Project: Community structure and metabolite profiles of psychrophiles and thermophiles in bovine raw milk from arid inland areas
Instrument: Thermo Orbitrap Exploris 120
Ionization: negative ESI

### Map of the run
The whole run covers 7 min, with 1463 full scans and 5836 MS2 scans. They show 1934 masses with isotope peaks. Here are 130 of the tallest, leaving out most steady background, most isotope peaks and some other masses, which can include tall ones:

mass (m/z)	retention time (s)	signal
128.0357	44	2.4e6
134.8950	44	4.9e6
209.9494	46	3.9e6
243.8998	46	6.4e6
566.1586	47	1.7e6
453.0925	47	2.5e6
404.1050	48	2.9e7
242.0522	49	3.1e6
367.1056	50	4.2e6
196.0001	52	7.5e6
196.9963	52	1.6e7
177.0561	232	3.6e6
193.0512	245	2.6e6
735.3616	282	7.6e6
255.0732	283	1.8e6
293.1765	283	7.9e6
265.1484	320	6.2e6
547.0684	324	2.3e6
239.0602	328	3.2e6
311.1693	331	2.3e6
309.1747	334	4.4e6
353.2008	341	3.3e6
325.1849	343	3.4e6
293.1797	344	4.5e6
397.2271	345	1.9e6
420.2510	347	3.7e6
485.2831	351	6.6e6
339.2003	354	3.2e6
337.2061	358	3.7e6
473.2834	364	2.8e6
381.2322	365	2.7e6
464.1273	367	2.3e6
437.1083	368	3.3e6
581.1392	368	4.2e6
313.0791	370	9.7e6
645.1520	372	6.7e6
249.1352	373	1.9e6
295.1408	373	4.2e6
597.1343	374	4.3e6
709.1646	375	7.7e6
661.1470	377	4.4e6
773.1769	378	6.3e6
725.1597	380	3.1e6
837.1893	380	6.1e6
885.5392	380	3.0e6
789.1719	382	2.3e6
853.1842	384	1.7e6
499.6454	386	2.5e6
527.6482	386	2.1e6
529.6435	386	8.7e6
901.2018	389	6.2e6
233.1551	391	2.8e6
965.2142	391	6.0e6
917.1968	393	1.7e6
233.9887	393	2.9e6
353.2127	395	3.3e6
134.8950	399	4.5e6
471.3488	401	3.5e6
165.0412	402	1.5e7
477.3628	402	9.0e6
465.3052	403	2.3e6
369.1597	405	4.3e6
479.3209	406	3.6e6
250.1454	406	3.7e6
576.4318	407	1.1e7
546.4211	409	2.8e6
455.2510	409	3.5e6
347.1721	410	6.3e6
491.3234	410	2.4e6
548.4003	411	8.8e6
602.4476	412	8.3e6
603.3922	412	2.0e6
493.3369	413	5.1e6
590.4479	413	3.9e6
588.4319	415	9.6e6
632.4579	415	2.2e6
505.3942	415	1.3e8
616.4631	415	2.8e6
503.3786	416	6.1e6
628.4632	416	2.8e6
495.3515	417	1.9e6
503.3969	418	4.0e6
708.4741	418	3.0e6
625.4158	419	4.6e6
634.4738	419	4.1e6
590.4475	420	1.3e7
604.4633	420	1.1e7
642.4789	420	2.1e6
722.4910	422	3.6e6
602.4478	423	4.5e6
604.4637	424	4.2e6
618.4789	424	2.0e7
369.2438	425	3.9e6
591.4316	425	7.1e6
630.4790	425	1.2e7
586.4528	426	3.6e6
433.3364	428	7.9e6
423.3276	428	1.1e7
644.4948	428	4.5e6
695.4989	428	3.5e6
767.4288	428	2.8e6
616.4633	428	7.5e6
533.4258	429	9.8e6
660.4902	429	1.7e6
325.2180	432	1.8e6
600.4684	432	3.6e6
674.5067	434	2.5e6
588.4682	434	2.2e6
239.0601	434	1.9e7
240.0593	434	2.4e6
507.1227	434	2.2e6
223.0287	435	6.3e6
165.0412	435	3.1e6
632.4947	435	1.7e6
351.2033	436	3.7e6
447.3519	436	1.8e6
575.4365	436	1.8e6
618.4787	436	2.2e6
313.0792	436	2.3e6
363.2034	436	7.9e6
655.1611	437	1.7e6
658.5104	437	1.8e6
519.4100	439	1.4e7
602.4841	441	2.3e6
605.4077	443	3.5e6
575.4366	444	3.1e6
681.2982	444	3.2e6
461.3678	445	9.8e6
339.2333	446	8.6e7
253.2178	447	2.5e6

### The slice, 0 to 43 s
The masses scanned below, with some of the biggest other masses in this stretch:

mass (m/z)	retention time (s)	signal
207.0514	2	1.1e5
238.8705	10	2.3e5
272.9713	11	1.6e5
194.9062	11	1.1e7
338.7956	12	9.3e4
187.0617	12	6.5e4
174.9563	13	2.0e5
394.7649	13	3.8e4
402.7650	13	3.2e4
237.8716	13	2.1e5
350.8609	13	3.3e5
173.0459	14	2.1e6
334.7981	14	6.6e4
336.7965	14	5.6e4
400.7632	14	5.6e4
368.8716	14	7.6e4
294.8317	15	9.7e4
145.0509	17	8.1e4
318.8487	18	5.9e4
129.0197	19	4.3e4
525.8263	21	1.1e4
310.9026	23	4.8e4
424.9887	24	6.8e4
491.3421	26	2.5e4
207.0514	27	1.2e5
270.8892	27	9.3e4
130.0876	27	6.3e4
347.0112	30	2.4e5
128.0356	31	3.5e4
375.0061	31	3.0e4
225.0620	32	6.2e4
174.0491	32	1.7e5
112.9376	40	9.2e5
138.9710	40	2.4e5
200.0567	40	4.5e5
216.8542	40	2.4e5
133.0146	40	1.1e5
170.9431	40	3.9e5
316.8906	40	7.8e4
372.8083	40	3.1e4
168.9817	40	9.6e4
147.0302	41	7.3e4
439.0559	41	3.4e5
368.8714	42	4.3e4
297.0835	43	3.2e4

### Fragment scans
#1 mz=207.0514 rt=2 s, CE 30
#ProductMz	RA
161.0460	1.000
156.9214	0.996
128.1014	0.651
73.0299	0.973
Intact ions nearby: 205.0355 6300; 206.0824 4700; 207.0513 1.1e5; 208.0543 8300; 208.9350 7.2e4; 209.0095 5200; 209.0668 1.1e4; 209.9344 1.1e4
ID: Ion formula C7H11O7-; adduct and structure open. Estimated probability 1.00.
Peak formulas, by exact mass:
  73.0299 C3H5O2-
  161.0460 C6H9O5- loss of CH2O2

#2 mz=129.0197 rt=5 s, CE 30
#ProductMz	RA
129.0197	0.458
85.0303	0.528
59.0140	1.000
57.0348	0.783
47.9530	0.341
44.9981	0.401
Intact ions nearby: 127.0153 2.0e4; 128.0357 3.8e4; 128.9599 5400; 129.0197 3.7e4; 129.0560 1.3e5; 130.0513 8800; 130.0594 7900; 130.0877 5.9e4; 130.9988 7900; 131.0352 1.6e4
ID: Ion C5H5O4-, likely [M-H]- of C5H6O4; structure open. Estimated probability 0.91.
Peak formulas, by exact mass:
  44.9981 CHO2- loss of C4H4O2
  57.0348 C3H5O- loss of C2O3
  59.0140 C2H3O2- loss of C3H2O2
  85.0303 C4H5O2- loss of CO2
  129.0197 C5H5O4- (precursor)

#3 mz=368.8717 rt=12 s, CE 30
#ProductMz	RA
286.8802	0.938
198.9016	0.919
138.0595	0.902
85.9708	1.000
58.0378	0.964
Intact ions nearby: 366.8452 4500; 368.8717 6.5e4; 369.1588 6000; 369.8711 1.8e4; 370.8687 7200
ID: Reads as inorganic or metal-containing ion. Estimated probability 0.65.

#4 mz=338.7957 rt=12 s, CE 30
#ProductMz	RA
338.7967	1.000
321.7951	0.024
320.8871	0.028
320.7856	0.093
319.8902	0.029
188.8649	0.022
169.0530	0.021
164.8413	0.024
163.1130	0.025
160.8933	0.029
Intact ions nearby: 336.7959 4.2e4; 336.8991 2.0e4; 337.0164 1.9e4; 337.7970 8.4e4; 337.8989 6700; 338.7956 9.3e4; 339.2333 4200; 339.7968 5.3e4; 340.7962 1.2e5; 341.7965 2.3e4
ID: Reads as inorganic or metal-containing ion. Estimated probability 0.65.

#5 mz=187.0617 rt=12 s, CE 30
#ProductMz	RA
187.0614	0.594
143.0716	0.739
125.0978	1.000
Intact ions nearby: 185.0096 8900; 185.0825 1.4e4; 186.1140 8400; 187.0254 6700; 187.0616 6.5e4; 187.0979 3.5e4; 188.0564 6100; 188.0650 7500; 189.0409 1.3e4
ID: Ion C8H11O5-, likely [M-H]- of C8H12O5; structure open.

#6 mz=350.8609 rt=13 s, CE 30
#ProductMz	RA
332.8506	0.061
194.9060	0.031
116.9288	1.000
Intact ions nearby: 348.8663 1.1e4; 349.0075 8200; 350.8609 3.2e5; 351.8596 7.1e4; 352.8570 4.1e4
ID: Reads as inorganic or metal-containing ion. Estimated probability 0.80.

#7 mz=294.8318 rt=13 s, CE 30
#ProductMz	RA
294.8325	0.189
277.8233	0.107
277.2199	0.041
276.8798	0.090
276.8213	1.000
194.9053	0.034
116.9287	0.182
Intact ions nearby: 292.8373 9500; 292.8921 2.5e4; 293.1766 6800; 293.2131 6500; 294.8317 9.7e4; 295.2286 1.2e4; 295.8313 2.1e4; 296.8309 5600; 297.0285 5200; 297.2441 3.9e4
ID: Reads as inorganic or metal-containing ion. Estimated probability 0.80.

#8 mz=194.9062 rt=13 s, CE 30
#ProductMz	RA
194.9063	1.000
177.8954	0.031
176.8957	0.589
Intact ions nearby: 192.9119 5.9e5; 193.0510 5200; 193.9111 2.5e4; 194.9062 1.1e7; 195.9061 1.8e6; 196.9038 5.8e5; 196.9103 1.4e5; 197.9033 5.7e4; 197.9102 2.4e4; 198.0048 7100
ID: Reads as inorganic or metal-containing ion. Estimated probability 0.80.

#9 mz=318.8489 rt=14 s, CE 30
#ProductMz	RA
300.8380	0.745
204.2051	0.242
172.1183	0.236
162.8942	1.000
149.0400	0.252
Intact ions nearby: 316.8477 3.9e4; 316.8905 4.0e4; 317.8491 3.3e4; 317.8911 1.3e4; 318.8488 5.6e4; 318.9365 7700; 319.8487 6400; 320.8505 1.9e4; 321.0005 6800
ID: Reads as inorganic or metal-containing ion. A better scan would help confirm this. Estimated probability 0.78.

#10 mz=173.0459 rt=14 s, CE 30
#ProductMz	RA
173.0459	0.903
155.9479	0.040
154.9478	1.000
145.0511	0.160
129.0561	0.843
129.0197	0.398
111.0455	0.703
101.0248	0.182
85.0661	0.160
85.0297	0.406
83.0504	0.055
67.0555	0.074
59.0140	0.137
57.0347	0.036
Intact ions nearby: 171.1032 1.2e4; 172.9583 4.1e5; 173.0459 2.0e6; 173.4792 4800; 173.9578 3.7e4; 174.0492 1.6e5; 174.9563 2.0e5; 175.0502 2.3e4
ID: Ion C7H9O5-, likely [M-H]- of C7H10O5; structure open. Estimated probability 0.99.
Peak formulas, by exact mass:
  59.0140 C2H3O2-
  67.0555 C5H7-
  83.0504 C5H7O- loss of C2H2O4
  85.0297 C4H5O2- loss of C3H4O3
  85.0661 C5H9O- loss of C2O4
  101.0248 C4H5O3- loss of C3H4O2
  111.0455 C6H7O2- loss of CH2O3
  129.0197 C5H5O4- loss of C2H4O
  129.0561 C6H9O3- loss of CO2
  145.0511 C6H9O4- loss of CO
  173.0459 C7H9O5- (precursor)
Possible structures for C7H10O5 [M-H]- (probability):
  2-Oxoheptanedioic acid, O=C(O)CCCCC(=O)C(=O)O 30%
  C=C(C(=O)O)C(O)CCC(=O)O (in silico) 5%
  2-(2-oxoethyl)pentanedioic acid, O=CCC(CCC(=O)O)C(=O)O 4%
  O=C(O)CCC1OC(=O)CC1O (in silico) 3%
  none of these 58%

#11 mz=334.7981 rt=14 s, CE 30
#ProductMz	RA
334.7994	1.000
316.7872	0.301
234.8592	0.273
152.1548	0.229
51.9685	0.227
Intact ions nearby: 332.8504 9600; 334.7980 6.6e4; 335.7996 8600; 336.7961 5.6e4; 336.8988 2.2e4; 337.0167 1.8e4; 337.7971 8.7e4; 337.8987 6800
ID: Reads as inorganic or metal-containing ion. Estimated probability 0.65.

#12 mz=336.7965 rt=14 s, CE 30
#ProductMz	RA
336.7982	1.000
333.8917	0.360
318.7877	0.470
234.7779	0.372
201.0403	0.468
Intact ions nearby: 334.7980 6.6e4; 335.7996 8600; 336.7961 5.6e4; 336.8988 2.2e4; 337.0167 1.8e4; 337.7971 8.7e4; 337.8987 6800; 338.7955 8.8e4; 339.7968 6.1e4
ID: Reads as inorganic or metal-containing ion. Estimated probability 0.65.

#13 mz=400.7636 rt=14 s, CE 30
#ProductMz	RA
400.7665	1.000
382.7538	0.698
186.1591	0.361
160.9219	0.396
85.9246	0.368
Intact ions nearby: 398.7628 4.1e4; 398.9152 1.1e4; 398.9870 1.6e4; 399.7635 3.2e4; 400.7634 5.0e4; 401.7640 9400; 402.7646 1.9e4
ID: Reads as inorganic or metal-containing ion. Estimated probability 0.65.

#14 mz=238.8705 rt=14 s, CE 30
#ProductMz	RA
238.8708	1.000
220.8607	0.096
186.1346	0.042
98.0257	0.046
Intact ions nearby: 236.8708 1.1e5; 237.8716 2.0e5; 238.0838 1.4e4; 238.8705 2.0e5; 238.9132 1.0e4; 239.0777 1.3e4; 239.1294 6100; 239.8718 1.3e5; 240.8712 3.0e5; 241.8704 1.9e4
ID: Reads as inorganic or metal-containing ion. A better scan would help confirm this. Estimated probability 0.78.

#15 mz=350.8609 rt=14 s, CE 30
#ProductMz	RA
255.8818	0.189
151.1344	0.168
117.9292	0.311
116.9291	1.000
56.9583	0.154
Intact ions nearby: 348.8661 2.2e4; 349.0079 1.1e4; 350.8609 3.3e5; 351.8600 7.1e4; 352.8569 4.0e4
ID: Reads as inorganic or metal-containing ion. Estimated probability 0.80.

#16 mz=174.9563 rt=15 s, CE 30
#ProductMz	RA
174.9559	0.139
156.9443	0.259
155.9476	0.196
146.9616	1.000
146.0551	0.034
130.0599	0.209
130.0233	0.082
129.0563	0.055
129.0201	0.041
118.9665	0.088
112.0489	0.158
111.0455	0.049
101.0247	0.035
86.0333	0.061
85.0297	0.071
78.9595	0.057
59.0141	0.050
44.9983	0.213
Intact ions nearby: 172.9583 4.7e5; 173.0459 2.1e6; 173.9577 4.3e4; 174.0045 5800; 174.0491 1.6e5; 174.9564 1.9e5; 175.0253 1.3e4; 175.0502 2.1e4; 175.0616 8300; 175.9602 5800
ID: Precursor loses CO to 146.9616. No confident formula. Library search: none.

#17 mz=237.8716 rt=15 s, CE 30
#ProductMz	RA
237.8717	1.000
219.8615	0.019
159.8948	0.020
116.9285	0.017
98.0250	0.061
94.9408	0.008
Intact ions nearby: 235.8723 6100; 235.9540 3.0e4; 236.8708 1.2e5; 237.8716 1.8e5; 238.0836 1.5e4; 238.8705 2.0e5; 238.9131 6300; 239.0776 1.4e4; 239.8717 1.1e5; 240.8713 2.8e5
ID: Reads as inorganic or metal-containing ion. A better scan would help confirm this. Estimated probability 0.78.

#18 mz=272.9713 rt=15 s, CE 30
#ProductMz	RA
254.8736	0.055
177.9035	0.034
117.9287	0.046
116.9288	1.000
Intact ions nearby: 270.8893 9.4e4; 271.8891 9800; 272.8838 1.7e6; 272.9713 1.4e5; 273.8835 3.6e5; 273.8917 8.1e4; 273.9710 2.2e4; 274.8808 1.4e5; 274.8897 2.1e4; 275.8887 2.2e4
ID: Reads as inorganic or metal-containing ion. Estimated probability 0.80. The spectrum may be mixed.

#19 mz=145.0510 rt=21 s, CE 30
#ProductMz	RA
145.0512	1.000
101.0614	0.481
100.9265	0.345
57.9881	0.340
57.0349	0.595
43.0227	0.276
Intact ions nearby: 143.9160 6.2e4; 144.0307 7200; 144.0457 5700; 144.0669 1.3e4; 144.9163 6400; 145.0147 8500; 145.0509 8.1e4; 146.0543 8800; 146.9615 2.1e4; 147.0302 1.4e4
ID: Ion formula C6H9O4-; adduct and structure open. Estimated probability 0.99.
Peak formulas, by exact mass:
  57.0349 C3H5O- loss of C3H4O3
  101.0614 C5H9O2- loss of CO2
  145.0512 C6H9O4- (precursor)

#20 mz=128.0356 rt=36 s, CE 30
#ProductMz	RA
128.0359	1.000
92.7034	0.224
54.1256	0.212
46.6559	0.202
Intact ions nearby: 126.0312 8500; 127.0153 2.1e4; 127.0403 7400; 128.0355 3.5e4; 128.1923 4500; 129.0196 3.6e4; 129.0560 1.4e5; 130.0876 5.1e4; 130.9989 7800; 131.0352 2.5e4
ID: Ion formula C5H6NO3-; adduct and structure open. A better scan would help confirm this.

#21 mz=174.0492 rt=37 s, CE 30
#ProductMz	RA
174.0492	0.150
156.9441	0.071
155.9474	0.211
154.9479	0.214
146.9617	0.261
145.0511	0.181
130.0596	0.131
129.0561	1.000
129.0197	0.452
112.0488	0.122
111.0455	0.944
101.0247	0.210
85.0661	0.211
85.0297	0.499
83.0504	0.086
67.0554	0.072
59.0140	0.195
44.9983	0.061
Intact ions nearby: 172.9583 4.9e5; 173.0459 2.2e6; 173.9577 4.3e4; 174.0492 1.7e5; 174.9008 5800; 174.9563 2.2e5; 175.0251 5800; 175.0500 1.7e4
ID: Ion C7H9O5-, likely [M-H]- of C7H10O5; structure open. The selected precursor is its M+1 isotope peak. Estimated probability 0.92.

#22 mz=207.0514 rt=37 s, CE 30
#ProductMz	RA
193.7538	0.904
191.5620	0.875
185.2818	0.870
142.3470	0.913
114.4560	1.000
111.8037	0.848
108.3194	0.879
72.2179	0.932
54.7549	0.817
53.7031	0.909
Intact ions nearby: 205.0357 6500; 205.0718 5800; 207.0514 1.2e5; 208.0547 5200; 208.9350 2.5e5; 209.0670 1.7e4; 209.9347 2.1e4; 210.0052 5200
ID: Ion formula C7H11O7-; adduct and structure open. A better scan would help confirm this. Much of the strong signal is not assigned to this ion.

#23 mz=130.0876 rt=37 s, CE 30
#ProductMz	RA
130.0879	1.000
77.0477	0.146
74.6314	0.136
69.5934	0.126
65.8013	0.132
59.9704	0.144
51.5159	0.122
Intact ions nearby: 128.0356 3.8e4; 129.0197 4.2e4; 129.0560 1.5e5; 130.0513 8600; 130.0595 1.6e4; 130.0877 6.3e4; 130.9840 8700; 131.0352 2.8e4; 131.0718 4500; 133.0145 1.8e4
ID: Ion formula C6H12NO2-; adduct and structure open. A better scan would help confirm this.

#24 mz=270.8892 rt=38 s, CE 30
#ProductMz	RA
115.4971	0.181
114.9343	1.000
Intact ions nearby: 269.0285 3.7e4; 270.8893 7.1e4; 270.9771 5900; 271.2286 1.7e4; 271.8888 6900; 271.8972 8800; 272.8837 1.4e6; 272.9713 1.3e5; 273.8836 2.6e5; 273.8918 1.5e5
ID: Reads as inorganic or metal-containing ion. A better scan would help confirm this. Estimated probability 0.78.

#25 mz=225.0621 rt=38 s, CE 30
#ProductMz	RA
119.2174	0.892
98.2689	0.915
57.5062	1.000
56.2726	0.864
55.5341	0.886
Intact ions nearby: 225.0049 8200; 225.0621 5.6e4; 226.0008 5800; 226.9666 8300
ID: Ion formula C7H13O8-; adduct and structure open. A better scan would help confirm this. Much of the strong signal is not assigned to this ion.

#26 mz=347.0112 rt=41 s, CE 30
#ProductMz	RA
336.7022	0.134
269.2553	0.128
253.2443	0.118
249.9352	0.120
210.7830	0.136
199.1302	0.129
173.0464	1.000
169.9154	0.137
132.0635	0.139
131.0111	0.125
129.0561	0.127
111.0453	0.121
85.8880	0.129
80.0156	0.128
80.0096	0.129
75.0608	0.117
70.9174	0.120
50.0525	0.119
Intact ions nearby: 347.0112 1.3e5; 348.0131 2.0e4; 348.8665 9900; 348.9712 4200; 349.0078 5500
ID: No confident formula. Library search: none.

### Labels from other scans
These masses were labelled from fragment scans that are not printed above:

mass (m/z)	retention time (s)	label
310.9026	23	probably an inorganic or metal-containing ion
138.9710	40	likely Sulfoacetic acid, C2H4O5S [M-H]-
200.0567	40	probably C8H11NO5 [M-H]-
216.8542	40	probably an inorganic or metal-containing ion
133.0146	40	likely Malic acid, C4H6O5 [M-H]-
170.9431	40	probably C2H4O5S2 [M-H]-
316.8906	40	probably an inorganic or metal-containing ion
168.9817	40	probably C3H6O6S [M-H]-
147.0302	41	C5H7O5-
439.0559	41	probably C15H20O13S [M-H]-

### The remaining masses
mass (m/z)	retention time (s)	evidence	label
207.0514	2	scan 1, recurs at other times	C7H11O7- (perhaps background, or a peak's tail)
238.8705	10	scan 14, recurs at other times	probably an inorganic or metal-containing ion (perhaps background, or a peak's tail)
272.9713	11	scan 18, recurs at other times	probably an inorganic or metal-containing ion (perhaps background, or a peak's tail)
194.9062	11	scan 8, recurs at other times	probably an inorganic or metal-containing ion (perhaps background, or a peak's tail)
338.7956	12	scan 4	probably an inorganic or metal-containing ion
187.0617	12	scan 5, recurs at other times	probably C8H12O5 [M-H]- (perhaps background, or a peak's tail)
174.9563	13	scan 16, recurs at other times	unknown (perhaps background, or a peak's tail)
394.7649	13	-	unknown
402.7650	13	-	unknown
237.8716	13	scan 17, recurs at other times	probably an inorganic or metal-containing ion (perhaps background, or a peak's tail)
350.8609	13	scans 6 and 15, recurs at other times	probably an inorganic or metal-containing ion (perhaps background, or a peak's tail)
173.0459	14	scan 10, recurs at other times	probably C7H10O5 [M-H]- (perhaps background, or a peak's tail)
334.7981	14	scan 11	probably an inorganic or metal-containing ion
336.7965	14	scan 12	probably an inorganic or metal-containing ion
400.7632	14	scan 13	probably an inorganic or metal-containing ion
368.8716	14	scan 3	probably an inorganic or metal-containing ion
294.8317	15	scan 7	probably an inorganic or metal-containing ion
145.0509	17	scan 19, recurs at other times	C6H9O4- (perhaps background, or a peak's tail)
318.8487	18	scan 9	probably an inorganic or metal-containing ion
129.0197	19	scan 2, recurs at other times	probably C5H6O4 [M-H]- (perhaps background, or a peak's tail)
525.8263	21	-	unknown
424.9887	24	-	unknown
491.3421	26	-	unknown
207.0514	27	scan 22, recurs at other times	probably C7H11O7- (the spectrum may be mixed) (perhaps background, or a peak's tail)
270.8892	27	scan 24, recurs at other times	probably an inorganic or metal-containing ion (perhaps background, or a peak's tail)
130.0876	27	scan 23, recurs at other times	probably C6H12NO2- (perhaps background, or a peak's tail)
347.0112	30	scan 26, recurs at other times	unknown (perhaps background, or a peak's tail)
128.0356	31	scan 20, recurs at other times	probably C5H6NO3- (perhaps background, or a peak's tail)
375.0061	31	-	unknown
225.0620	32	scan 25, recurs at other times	probably C7H13O8- (the spectrum may be mixed) (perhaps background, or a peak's tail)
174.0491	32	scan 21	perhaps an isotope peak of C7H9O5-
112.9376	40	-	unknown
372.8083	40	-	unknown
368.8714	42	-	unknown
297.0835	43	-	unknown